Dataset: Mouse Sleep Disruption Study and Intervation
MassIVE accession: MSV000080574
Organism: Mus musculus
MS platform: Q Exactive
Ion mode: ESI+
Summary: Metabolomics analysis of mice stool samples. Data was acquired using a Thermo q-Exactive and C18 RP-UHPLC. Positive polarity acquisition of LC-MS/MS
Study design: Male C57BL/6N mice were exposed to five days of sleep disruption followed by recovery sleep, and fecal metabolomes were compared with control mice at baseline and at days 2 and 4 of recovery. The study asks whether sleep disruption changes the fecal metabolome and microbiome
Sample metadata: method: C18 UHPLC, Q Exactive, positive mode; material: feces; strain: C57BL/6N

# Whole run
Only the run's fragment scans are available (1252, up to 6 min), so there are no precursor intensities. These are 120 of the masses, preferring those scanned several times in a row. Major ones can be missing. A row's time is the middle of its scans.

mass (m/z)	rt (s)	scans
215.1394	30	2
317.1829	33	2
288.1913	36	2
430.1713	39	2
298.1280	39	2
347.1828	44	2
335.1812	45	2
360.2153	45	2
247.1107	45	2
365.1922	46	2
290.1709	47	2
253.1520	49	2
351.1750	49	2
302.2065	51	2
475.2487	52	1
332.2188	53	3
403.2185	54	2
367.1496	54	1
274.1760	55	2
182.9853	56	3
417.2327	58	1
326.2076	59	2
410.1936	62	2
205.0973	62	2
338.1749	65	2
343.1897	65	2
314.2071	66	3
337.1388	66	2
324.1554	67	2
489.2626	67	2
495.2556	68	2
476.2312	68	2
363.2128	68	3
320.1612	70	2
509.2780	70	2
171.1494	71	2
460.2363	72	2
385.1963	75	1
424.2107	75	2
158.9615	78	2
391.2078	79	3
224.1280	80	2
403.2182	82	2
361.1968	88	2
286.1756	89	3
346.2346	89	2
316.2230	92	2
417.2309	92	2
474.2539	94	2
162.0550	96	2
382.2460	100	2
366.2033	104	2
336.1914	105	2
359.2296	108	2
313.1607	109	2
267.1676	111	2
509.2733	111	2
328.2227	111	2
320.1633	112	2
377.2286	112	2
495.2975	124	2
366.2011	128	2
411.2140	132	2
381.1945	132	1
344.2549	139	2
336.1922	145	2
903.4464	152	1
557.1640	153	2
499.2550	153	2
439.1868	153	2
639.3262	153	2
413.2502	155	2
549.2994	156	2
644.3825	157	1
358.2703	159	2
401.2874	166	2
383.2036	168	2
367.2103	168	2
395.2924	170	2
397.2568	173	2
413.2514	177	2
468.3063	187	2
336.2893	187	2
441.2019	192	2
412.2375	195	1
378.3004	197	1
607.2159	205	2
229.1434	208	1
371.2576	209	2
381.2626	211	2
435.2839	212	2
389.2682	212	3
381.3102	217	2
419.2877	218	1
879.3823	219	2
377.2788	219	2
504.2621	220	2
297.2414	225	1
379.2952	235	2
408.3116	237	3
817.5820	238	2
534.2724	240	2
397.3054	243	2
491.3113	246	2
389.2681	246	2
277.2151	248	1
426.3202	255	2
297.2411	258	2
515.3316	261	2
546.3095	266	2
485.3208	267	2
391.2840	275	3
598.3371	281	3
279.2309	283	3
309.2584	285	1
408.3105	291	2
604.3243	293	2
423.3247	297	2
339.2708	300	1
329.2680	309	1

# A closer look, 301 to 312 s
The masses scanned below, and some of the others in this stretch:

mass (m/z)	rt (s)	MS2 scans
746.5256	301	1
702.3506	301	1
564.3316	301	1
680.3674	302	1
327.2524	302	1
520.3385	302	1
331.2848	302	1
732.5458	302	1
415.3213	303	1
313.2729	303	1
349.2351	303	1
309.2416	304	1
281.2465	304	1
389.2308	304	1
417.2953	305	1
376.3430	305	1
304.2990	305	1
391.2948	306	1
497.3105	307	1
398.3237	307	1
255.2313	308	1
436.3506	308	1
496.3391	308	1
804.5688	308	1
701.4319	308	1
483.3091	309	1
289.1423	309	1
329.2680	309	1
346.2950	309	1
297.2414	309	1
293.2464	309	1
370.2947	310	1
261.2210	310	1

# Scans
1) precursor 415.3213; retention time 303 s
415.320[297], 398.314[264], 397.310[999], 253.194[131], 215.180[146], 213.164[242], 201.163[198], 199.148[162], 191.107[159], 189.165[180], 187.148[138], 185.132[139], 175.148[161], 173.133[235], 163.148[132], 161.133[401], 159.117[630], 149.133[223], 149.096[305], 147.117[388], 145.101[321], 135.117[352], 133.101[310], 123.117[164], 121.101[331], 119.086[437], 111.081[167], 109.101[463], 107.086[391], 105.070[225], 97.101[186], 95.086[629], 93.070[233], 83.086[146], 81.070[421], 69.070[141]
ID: The ion is C27H43O3+. Confidence 1.00.
Peaks:
69.070 = C5H9+
81.070 = C6H9+
83.086 = C6H11+
93.070 = C7H9+
95.086 = C7H11+
97.101 = C7H13+
105.070 = C8H9+
107.086 = C8H11+
109.101 = C8H13+
111.081 = C7H11O+
119.086 = C9H11+
121.101 = C9H13+
123.117 = C9H15+
133.101 = C10H13+
135.117 = C10H15+
145.101 = C11H13+
147.117 = C11H15+
149.096 = C10H13O+
149.133 = C11H17+
159.117 = C12H15+
161.133 = C12H17+
163.148 = C12H19+
173.133 = C13H17+
175.148 = C13H19+
185.132 = C14H17+
187.148 = C14H19+
189.165 = C14H21+
191.107 = C12H15O2+
199.148 = C15H19+
201.163 = C15H21+
213.164 = C16H21+
215.180 = C16H23+
253.194 = C19H25+
397.310 = C27H41O2+ (loss of H2O)
415.320 = precursor

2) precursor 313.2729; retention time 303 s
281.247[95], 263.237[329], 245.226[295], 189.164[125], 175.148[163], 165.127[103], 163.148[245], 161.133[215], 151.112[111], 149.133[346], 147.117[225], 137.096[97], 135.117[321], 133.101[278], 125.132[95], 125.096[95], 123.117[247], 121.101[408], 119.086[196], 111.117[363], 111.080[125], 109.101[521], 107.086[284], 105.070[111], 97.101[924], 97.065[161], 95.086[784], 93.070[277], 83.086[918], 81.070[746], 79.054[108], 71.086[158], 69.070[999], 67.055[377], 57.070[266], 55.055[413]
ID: The ion is C19H37O3+. Confidence 1.00. Likely class: Fatty Acyls.
Peaks:
55.055 = C4H7+
57.070 = C4H9+
67.055 = C5H7+
69.070 = C5H9+
71.086 = C5H11+
79.054 = C6H7+
81.070 = C6H9+
83.086 = C6H11+
93.070 = C7H9+
95.086 = C7H11+
97.065 = C6H9O+
97.101 = C7H13+
105.070 = C8H9+
107.086 = C8H11+
109.101 = C8H13+
111.080 = C7H11O+
111.117 = C8H15+
119.086 = C9H11+
121.101 = C9H13+
123.117 = C9H15+
125.096 = C8H13O+
125.132 = C9H17+
133.101 = C10H13+
135.117 = C10H15+
137.096 = C9H13O+
147.117 = C11H15+
149.133 = C11H17+
151.112 = C10H15O+
161.133 = C12H17+
163.148 = C12H19+
165.127 = C11H17O+
245.226 = C18H29+
263.237 = C18H31O+
281.247 = C18H33O2+ (loss of CH4O)

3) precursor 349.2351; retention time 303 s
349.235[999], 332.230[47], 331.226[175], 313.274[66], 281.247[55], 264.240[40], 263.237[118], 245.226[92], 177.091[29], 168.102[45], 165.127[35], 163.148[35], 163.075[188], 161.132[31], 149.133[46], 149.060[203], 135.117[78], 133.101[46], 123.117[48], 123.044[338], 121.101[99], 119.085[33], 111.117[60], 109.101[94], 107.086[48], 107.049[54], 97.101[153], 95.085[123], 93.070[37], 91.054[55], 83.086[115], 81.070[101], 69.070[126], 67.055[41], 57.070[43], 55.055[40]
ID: The ion is C21H33O4+. Confidence 0.99.
Peaks:
55.055 = C4H7+
57.070 = C4H9+
67.055 = C5H7+
69.070 = C5H9+
81.070 = C6H9+
83.086 = C6H11+
91.054 = C7H7+
93.070 = C7H9+
95.085 = C7H11+
97.101 = C7H13+
107.049 = C7H7O+
107.086 = C8H11+
109.101 = C8H13+
111.117 = C8H15+
119.085 = C9H11+
121.101 = C9H13+
123.044 = C7H7O2+
123.117 = C9H15+
133.101 = C10H13+
135.117 = C10H15+
149.060 = C9H9O2+
149.133 = C11H17+
161.132 = C12H17+
163.075 = C10H11O2+
163.148 = C12H19+
165.127 = C11H17O+
177.091 = C11H13O2+
245.226 = C18H29+
263.237 = C18H31O+ (loss of C3H2O3)
331.226 = C21H31O3+ (loss of H2O)
349.235 = precursor

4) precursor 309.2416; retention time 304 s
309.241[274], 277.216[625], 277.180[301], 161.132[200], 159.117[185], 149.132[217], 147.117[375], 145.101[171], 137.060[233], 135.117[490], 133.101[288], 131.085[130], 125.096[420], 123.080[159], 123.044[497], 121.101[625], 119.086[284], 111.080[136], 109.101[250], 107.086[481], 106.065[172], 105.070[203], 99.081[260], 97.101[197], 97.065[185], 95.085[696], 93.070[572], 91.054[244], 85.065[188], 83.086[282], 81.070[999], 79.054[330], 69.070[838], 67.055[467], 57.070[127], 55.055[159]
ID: A weak lead: FA 18:3;O methyl ester, C19H32O3, [M+H]+. Confidence 0.62.
Peaks:
55.055 = C4H7+
57.070 = C4H9+
67.055 = C5H7+
69.070 = C5H9+
79.054 = C6H7+
81.070 = C6H9+
83.086 = C6H11+
85.065 = C5H9O+
91.054 = C7H7+
93.070 = C7H9+
95.085 = C7H11+
97.065 = C6H9O+
97.101 = C7H13+
99.081 = C6H11O+
105.070 = C8H9+
107.086 = C8H11+
109.101 = C8H13+
111.080 = C7H11O+
119.086 = C9H11+
121.101 = C9H13+
123.044 = C7H7O2+
123.080 = C8H11O+
125.096 = C8H13O+
131.085 = C10H11+
133.101 = C10H13+
135.117 = C10H15+
137.060 = C8H9O2+
145.101 = C11H13+
147.117 = C11H15+
149.132 = C11H17+
159.117 = C12H15+
161.132 = C12H17+
277.216 = C18H29O2+ (loss of CH4O)
309.241 = precursor

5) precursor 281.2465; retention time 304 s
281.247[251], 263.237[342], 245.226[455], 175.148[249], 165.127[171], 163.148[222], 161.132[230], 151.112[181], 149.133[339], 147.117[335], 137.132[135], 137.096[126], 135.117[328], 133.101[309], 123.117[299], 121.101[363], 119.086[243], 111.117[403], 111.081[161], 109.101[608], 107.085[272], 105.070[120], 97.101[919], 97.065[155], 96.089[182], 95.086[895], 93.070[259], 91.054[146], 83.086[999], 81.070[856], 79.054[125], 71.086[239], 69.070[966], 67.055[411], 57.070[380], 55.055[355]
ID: The ion is C18H33O2+. Confidence 1.00.
Peaks:
55.055 = C4H7+
57.070 = C4H9+
67.055 = C5H7+
69.070 = C5H9+
71.086 = C5H11+
79.054 = C6H7+
81.070 = C6H9+
83.086 = C6H11+
91.054 = C7H7+
93.070 = C7H9+
95.086 = C7H11+
97.065 = C6H9O+
97.101 = C7H13+
105.070 = C8H9+
107.085 = C8H11+
109.101 = C8H13+
111.081 = C7H11O+
111.117 = C8H15+
119.086 = C9H11+
121.101 = C9H13+
123.117 = C9H15+
133.101 = C10H13+
135.117 = C10H15+
137.096 = C9H13O+
137.132 = C10H17+
147.117 = C11H15+
149.133 = C11H17+
151.112 = C10H15O+
163.148 = C12H19+
165.127 = C11H17O+
245.226 = C18H29+ (loss of 2 H2O)
263.237 = C18H31O+ (loss of H2O)
281.247 = precursor

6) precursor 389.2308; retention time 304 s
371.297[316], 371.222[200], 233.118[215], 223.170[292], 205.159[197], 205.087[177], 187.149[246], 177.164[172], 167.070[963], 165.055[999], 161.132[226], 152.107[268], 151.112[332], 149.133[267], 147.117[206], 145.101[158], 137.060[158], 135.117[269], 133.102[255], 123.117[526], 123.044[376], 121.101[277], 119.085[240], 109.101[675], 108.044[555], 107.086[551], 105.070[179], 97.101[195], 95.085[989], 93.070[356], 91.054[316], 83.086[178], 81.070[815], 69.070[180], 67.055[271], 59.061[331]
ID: The ion is C23H33O5+. Confidence 0.91.
Peaks:
67.055 = C5H7+
69.070 = C5H9+
81.070 = C6H9+
83.086 = C6H11+
91.054 = C7H7+
93.070 = C7H9+
95.085 = C7H11+
97.101 = C7H13+
105.070 = C8H9+
107.086 = C8H11+
109.101 = C8H13+
119.085 = C9H11+
121.101 = C9H13+
123.044 = C7H7O2+
123.117 = C9H15+
133.102 = C10H13+
135.117 = C10H15+
137.060 = C8H9O2+
145.101 = C11H13+
147.117 = C11H15+
149.133 = C11H17+
151.112 = C10H15O+
161.132 = C12H17+
165.055 = C9H9O3+
167.070 = C9H11O3+
177.164 = C13H21+
187.149 = C14H19+
205.087 = C12H13O3+
205.159 = C14H21O+
223.170 = C14H23O2+
233.118 = C14H17O3+
371.222 = C23H31O4+ (loss of H2O)

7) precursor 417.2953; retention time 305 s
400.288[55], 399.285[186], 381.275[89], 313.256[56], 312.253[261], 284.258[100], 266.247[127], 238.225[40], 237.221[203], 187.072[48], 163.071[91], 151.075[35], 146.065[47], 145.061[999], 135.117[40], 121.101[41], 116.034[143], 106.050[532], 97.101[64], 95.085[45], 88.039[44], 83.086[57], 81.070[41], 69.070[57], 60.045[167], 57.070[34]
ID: C21H41N2O6+; most likely C21H40N2O6 as [M+H]+. No structure assigned. Confidence 1.00. Likely class: Carboxylic acids and derivatives.
Possible structures for C21H40N2O6 [M+H]+ (probability):
CCCCCCCCCCCCCC(O)CC(=O)NCC(=O)NC(CO)C(=O)O (in silico) 15%
CC(C)CCCCCCCCCCC(O)CC(=O)NCC(=O)NC(CO)C(=O)O (in silico) 6%
other 79%
Peaks:
60.045 = C2H6NO+
69.070 = C5H9+
81.070 = C6H9+
83.086 = C6H11+
88.039 = C3H6NO2+
95.085 = C7H11+
97.101 = C7H13+
106.050 = C3H8NO3+
116.034 = C4H6NO3+
121.101 = C9H13+
145.061 = C5H9N2O3+
163.071 = C5H11N2O4+
187.072 = C7H11N2O4+
237.221 = C16H29O+
266.247 = C17H32NO+
284.258 = C17H34NO2+
312.253 = C18H34NO3+
381.275 = C21H37N2O4+ (loss of 2 H2O)
399.285 = C21H39N2O5+ (loss of H2O)

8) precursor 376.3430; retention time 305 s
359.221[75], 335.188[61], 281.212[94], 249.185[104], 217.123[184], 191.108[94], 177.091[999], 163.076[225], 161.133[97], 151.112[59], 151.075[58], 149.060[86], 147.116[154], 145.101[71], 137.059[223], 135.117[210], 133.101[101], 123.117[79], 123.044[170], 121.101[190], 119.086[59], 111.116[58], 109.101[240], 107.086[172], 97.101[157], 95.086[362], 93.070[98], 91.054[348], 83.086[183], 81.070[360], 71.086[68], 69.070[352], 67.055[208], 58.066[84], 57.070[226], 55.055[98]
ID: C21H46NO4+; most likely C21H42O4 as [M+NH4]+. No structure assigned. This scan alone may not settle the call. Confidence 0.84.
Peaks:
55.055 = C4H7+
57.070 = C4H9+
67.055 = C5H7+
69.070 = C5H9+
71.086 = C5H11+
81.070 = C6H9+
83.086 = C6H11+
91.054 = C7H7+
93.070 = C7H9+
95.086 = C7H11+
97.101 = C7H13+
107.086 = C8H11+
109.101 = C8H13+
111.116 = C8H15+
119.086 = C9H11+
121.101 = C9H13+
123.117 = C9H15+
133.101 = C10H13+
135.117 = C10H15+
145.101 = C11H13+
147.116 = C11H15+
151.112 = C10H15O+
161.133 = C12H17+

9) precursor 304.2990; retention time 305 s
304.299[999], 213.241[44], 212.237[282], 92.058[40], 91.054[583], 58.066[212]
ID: [M]+ of C21H38N; probably Benzododecinium, CCCCCCCCCCCC[N+](C)(C)Cc1ccccc1 or a near isomer. Confidence 0.83.
Peaks:
58.066 = C3H8N+
91.054 = C7H7+
212.237 = C14H30N+ (loss of C7H8)
304.299 = precursor

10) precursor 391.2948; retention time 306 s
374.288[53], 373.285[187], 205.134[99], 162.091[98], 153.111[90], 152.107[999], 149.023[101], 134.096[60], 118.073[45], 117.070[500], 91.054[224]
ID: C23H39N2O3+; most likely C23H38N2O3 as [M+H]+. No structure assigned. Confidence 0.99.
Possible structures for C23H38N2O3 [M+H]+ (probability):
CCCCCCCCCCC(=O)NC(C)C(=O)NC(CO)Cc1ccccc1 (in silico) 16%
other 84%
Peaks:
91.054 = C7H7+
117.070 = C9H9+
134.096 = C9H12N+
149.023 = C8H5O3+
152.107 = C9H14NO+
162.091 = C10H12NO+
205.134 = C12H17N2O+
373.285 = C23H37N2O2+ (loss of H2O)

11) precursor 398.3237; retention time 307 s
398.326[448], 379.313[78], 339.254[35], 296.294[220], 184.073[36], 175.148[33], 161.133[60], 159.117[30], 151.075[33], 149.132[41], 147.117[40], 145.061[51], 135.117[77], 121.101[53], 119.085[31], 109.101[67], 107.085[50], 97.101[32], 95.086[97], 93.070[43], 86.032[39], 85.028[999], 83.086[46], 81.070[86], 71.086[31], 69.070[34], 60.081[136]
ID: The ion is C23H44NO4+. Confidence 1.00.
Peaks:
60.081 = C3H10N+
81.070 = C6H9+
83.086 = C6H11+
85.028 = C4H5O2+
93.070 = C7H9+
95.086 = C7H11+
107.085 = C8H11+
109.101 = C8H13+
121.101 = C9H13+
135.117 = C10H15+
149.132 = C11H17+
161.133 = C12H17+
296.294 = C19H38NO+
398.326 = precursor

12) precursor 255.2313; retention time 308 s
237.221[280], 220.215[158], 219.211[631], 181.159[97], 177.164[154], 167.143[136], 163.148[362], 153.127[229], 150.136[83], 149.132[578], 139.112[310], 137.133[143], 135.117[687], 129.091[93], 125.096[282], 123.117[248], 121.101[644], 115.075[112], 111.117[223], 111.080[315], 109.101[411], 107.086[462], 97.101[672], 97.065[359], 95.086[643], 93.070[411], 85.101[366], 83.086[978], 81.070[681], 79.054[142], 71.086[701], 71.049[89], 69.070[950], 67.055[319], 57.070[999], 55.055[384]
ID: The ion is C16H31O2+. Confidence 1.00. Likely class: Fatty Acyls.
Peaks:
55.055 = C4H7+
57.070 = C4H9+
67.055 = C5H7+
69.070 = C5H9+
71.049 = C4H7O+
71.086 = C5H11+
79.054 = C6H7+
81.070 = C6H9+
83.086 = C6H11+
85.101 = C6H13+
93.070 = C7H9+
95.086 = C7H11+
97.065 = C6H9O+
97.101 = C7H13+
107.086 = C8H11+
109.101 = C8H13+
111.080 = C7H11O+
111.117 = C8H15+
115.075 = C6H11O2+
121.101 = C9H13+
123.117 = C9H15+
125.096 = C8H13O+
129.091 = C7H13O2+
135.117 = C10H15+
137.133 = C10H17+
139.112 = C9H15O+
153.127 = C10H17O+
167.143 = C11H19O+ (loss of C5H12O)
177.164 = C13H21+
181.159 = C12H21O+ (loss of C4H10O)
219.211 = C16H27+ (loss of 2 H2O)
237.221 = C16H29O+ (loss of H2O)

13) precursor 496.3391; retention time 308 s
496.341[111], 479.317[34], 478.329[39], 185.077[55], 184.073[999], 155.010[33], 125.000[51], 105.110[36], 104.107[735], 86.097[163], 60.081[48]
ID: Fragments are those of a lysophosphatidylcholine. Mass fits LPC 16:0, C24H50NO7P, as [M+H]+.
Peaks:
60.081 = C3H10N+
86.097 = C5H12N+
104.107 = C5H14NO+
125.000 = C2H6O4P+
184.073 = C5H15NO4P+
496.341 = precursor

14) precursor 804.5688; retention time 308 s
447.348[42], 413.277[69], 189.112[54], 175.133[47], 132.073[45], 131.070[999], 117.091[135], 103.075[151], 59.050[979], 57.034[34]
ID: Tentative composition C39H82NO15+. Confidence 0.69.
Possible structures for C39H78O15 [M+NH4]+ (probability):
CC(O)COC(C)COC(C)COC(C)COC(C)COC(C)COC(C)COC(C)COC(C)COC(C)COC(C)COC(C)COC(C)C(=O)O (in silico) 11%
CC(O)COC(C)COC(C)COC(C)COC(C)COC(C)COC(C)COC(C)COC(C)COC(C)COC(C)COC(C)COCCC(=O)O 6%
other 83%
Peaks:
59.050 = C3H7O+
103.075 = C5H11O2+
117.091 = C6H13O2+
131.070 = C6H11O3+
175.133 = C9H19O3+
189.112 = C9H17O4+

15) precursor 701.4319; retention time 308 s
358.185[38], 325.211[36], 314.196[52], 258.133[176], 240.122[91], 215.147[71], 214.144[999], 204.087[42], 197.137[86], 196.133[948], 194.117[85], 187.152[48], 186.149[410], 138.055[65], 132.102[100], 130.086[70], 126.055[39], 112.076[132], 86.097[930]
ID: C34H61N4O11+; most likely C34H57N3O11 as [M+NH4]+. No structure assigned. Confidence 0.95.
Possible structures for C34H57N3O11 [M+NH4]+ (probability):
CCC(C(=O)O)C1C(=O)OC(C(C)C)C(=O)N(C)C(C(C)C)C(=O)OC(C(C)C)C(=O)N(C)C(C(C)C)C(=O)OC(C(C)C)C(=O)N1C (in silico) 6%
CC(C)C1OC(=O)C(C(C)C)N(C)C(=O)C(C(C)C)OC(=O)C(C(C)CC(=O)O)N(C)C(=O)C(C(C)C)OC(=O)C(C(C)C)N(C)C1=O (in silico) 4%
CCC(C(=O)O)C1OC(=O)C(C(C)C)N(C)C(=O)C(C(C)C)OC(=O)C(C(C)C)N(C)C(=O)C(C(C)C)OC(=O)C(C(C)C)N(C)C1=O (in silico) 3%
other 87%
Peaks:
86.097 = C5H12N+
112.076 = C6H10NO+
130.086 = C6H12NO2+
132.102 = C6H14NO2+
138.055 = C7H8NO2+
186.149 = C10H20NO2+
194.117 = C11H16NO2+
196.133 = C11H18NO2+
204.087 = C8H14NO5+
214.144 = C11H20NO3+
240.122 = C12H18NO4+
258.133 = C12H20NO5+
314.196 = C16H28NO5+

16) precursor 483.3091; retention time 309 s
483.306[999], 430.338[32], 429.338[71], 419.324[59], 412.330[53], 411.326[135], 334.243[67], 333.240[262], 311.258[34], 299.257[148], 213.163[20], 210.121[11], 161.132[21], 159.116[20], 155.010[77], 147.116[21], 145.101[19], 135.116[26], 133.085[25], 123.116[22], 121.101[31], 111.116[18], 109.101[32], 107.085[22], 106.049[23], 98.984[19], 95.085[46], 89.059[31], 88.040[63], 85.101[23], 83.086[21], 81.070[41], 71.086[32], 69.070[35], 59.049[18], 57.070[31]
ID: Tentative composition C28H44NaO5+. This scan alone may not settle the call. Confidence 0.69.
Peaks:
57.070 = C4H9+
59.049 = C3H7O+
69.070 = C5H9+
71.086 = C5H11+
81.070 = C6H9+
83.086 = C6H11+
85.101 = C6H13+
95.085 = C7H11+
107.085 = C8H11+
109.101 = C8H13+
111.116 = C8H15+
121.101 = C9H13+
123.116 = C9H15+
135.116 = C10H15+
145.101 = C11H13+
147.116 = C11H15+
159.116 = C12H15+
161.132 = C12H17+
299.257 = C18H35O3+
311.258 = C19H35O3+
333.240 = C19H34NaO3+
483.306 = precursor

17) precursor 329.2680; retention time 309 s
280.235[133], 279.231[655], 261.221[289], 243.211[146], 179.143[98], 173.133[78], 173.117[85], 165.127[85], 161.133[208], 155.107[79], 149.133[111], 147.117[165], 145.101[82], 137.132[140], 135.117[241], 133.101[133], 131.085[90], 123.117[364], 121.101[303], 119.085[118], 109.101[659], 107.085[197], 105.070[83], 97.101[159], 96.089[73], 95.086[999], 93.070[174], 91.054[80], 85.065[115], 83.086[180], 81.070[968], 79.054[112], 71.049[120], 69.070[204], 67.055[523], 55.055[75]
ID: C19H37O4+; most likely C19H36O4 as [M+H]+. No structure assigned. Confidence 0.86.
Peaks:
55.055 = C4H7+
67.055 = C5H7+
69.070 = C5H9+
71.049 = C4H7O+
79.054 = C6H7+
81.070 = C6H9+
83.086 = C6H11+
85.065 = C5H9O+
91.054 = C7H7+
93.070 = C7H9+
95.086 = C7H11+
97.101 = C7H13+
105.070 = C8H9+
107.085 = C8H11+
109.101 = C8H13+
119.085 = C9H11+
121.101 = C9H13+
123.117 = C9H15+
131.085 = C10H11+
133.101 = C10H13+
135.117 = C10H15+
137.132 = C10H17+
145.101 = C11H13+
147.117 = C11H15+
149.133 = C11H17+
155.107 = C9H15O2+
161.133 = C12H17+
165.127 = C11H17O+
173.117 = C9H17O3+
173.133 = C13H17+
179.143 = C12H19O+
243.211 = C18H27+
261.221 = C18H29O+
279.231 = C18H31O2+

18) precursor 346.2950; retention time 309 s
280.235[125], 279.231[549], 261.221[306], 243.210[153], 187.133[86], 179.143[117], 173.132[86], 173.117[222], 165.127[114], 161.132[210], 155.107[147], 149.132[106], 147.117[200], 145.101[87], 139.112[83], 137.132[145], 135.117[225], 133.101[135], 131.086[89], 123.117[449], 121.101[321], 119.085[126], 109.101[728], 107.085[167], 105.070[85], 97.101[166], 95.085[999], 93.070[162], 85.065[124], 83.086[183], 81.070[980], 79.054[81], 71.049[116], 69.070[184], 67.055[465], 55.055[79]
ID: Elutes with scan 17, and the two masses fit one molecule, C19H36O4, as [M+H]+ there and [M+NH4]+ here. So this ion is probably C19H40NO4+.
Peaks:
55.055 = C4H7+
67.055 = C5H7+
69.070 = C5H9+
71.049 = C4H7O+
79.054 = C6H7+
81.070 = C6H9+
83.086 = C6H11+
85.065 = C5H9O+
93.070 = C7H9+
95.085 = C7H11+
97.101 = C7H13+
105.070 = C8H9+
107.085 = C8H11+
109.101 = C8H13+
119.085 = C9H11+
121.101 = C9H13+
123.117 = C9H15+
131.086 = C10H11+
133.101 = C10H13+
135.117 = C10H15+
137.132 = C10H17+
139.112 = C9H15O+
145.101 = C11H13+
147.117 = C11H15+
149.132 = C11H17+
155.107 = C9H15O2+
161.132 = C12H17+
165.127 = C11H17O+
173.117 = C9H17O3+
173.132 = C13H17+
179.143 = C12H19O+
187.133 = C10H19O3+
243.210 = C18H27+
261.221 = C18H29O+
279.231 = C18H31O2+

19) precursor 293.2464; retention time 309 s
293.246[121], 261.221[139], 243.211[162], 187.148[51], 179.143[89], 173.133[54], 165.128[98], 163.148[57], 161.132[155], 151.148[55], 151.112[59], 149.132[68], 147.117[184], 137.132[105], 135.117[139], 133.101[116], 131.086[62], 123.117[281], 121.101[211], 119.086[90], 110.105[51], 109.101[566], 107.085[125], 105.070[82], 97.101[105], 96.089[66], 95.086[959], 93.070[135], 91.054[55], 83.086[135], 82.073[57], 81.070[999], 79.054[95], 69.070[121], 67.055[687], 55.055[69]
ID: Appears at about the same time as scan 17, and the two masses fit one molecule, C19H36O4, as [M+H]+ there and [M+H-2H2O]+ here. From this scan alone: A weak lead: FA 18:3 methyl ester, C19H32O2, [M+H]+. Confidence 0.58.
Peaks:
55.055 = C4H7+
67.055 = C5H7+
69.070 = C5H9+
79.054 = C6H7+
81.070 = C6H9+
83.086 = C6H11+
91.054 = C7H7+
93.070 = C7H9+
95.086 = C7H11+
97.101 = C7H13+
105.070 = C8H9+
107.085 = C8H11+
109.101 = C8H13+
119.086 = C9H11+
121.101 = C9H13+
123.117 = C9H15+
131.086 = C10H11+
133.101 = C10H13+
135.117 = C10H15+
137.132 = C10H17+
147.117 = C11H15+
149.132 = C11H17+
151.112 = C10H15O+
151.148 = C11H19+
161.132 = C12H17+
163.148 = C12H19+
165.128 = C11H17O+
179.143 = C12H19O+
243.211 = C18H27+
261.221 = C18H29O+ (loss of CH4O)
293.246 = precursor

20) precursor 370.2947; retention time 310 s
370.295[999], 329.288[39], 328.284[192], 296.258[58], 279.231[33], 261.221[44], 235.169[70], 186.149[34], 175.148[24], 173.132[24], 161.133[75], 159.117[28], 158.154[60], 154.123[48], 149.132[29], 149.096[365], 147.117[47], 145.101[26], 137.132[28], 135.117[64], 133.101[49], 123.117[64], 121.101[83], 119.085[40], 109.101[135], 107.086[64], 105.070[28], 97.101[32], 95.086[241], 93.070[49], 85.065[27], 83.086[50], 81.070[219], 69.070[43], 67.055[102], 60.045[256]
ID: The ion is C21H40NO4+. Confidence 0.93.
Peaks:
60.045 = C2H6NO+
67.055 = C5H7+
69.070 = C5H9+
81.070 = C6H9+
83.086 = C6H11+
85.065 = C5H9O+
93.070 = C7H9+
95.086 = C7H11+
97.101 = C7H13+
105.070 = C8H9+
107.086 = C8H11+
109.101 = C8H13+
119.085 = C9H11+
121.101 = C9H13+
123.117 = C9H15+
133.101 = C10H13+
135.117 = C10H15+
137.132 = C10H17+
145.101 = C11H13+
147.117 = C11H15+
149.096 = C10H13O+
149.132 = C11H17+
154.123 = C9H16NO+
158.154 = C9H20NO+
159.117 = C12H15+
161.133 = C12H17+
173.132 = C13H17+
175.148 = C13H19+
186.149 = C10H20NO2+
261.221 = C18H29O+
279.231 = C18H31O2+ (loss of C3H9NO2)
296.258 = C18H34NO2+ (loss of C3H6O2)
328.284 = C19H38NO3+ (loss of C2H2O)
370.295 = precursor

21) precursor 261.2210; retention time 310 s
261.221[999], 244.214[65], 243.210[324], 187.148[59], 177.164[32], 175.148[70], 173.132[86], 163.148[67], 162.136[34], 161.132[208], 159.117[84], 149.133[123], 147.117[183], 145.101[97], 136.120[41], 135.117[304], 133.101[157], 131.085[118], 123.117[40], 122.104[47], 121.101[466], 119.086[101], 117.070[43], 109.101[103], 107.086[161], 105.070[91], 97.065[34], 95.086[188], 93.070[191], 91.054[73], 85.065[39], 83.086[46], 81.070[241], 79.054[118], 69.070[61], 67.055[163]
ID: The ion is C18H29O+. Confidence 1.00. Likely class: Fatty Acyls.
Peaks:
67.055 = C5H7+
69.070 = C5H9+
79.054 = C6H7+
81.070 = C6H9+
83.086 = C6H11+
85.065 = C5H9O+
91.054 = C7H7+
93.070 = C7H9+
95.086 = C7H11+
97.065 = C6H9O+
105.070 = C8H9+
107.086 = C8H11+
109.101 = C8H13+
117.070 = C9H9+
119.086 = C9H11+
121.101 = C9H13+
123.117 = C9H15+
131.085 = C10H11+
133.101 = C10H13+
135.117 = C10H15+
145.101 = C11H13+
147.117 = C11H15+
149.133 = C11H17+
159.117 = C12H15+
161.132 = C12H17+
163.148 = C12H19+ (loss of C6H10O)
173.132 = C13H17+ (loss of C5H12O)
175.148 = C13H19+ (loss of C5H10O)
177.164 = C13H21+ (loss of C5H8O)
187.148 = C14H19+ (loss of C4H10O)
243.210 = C18H27+ (loss of H2O)
261.221 = precursor

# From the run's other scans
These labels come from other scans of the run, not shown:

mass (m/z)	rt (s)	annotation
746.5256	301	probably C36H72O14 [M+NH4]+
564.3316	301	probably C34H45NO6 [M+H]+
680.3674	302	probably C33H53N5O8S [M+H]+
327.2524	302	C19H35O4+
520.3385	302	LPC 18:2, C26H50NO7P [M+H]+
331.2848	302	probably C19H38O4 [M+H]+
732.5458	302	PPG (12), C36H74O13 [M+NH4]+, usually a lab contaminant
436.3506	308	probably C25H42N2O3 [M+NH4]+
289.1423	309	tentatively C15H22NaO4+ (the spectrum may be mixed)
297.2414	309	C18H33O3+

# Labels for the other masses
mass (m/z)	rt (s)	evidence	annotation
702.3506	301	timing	probably [M+Na]+ of the molecule that gives 680.3674 (C33H53N5O8S)
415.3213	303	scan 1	C27H43O3+
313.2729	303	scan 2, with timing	probably [M+H-H2O]+ of the molecule that gives 331.2848 (C19H38O4)
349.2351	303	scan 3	C21H33O4+
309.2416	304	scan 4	tentatively FA 18:3;O methyl ester, C19H32O3 [M+H]+
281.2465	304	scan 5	C18H33O2+
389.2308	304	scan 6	C23H33O5+
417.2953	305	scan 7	probably C21H40N2O6 [M+H]+
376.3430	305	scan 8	probably C21H42O4 [M+NH4]+
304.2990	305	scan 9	likely Benzododecinium or an isomer, C21H38N [M]+, usually a lab contaminant
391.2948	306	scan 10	probably C23H38N2O3 [M+H]+
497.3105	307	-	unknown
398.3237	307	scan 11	C23H44NO4+
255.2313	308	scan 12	C16H31O2+
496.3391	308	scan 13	LPC 16:0, C24H50NO7P [M+H]+
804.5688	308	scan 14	tentatively C39H82NO15+
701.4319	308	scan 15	probably C34H57N3O11 [M+NH4]+
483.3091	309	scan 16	tentatively C28H44NaO5+
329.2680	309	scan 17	probably C19H36O4 [M+H]+
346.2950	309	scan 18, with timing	probably [M+NH4]+ of the molecule that gives 329.2680 (C19H36O4)
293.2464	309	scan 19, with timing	tentatively FA 18:3 methyl ester, C19H32O2 [M+H]+, though it may just be [M+H-2H2O]+ of the molecule that gives 329.2680 (C19H36O4)
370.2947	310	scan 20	C21H40NO4+
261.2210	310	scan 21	C18H29O+

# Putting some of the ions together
- At 302 s, 2 masses probably come from one molecule, C33H53N5O8S: 680.3674 [M+H]+ and 702.3506 [M+Na]+.
- At 302 s, 2 masses probably come from one molecule, C19H38O4: 331.2848 [M+H]+ and 313.2729 [M+H-H2O]+.
- At 309 s, 2 masses probably come from one molecule, C19H36O4: 329.2680 [M+H]+ and 346.2950 [M+NH4]+.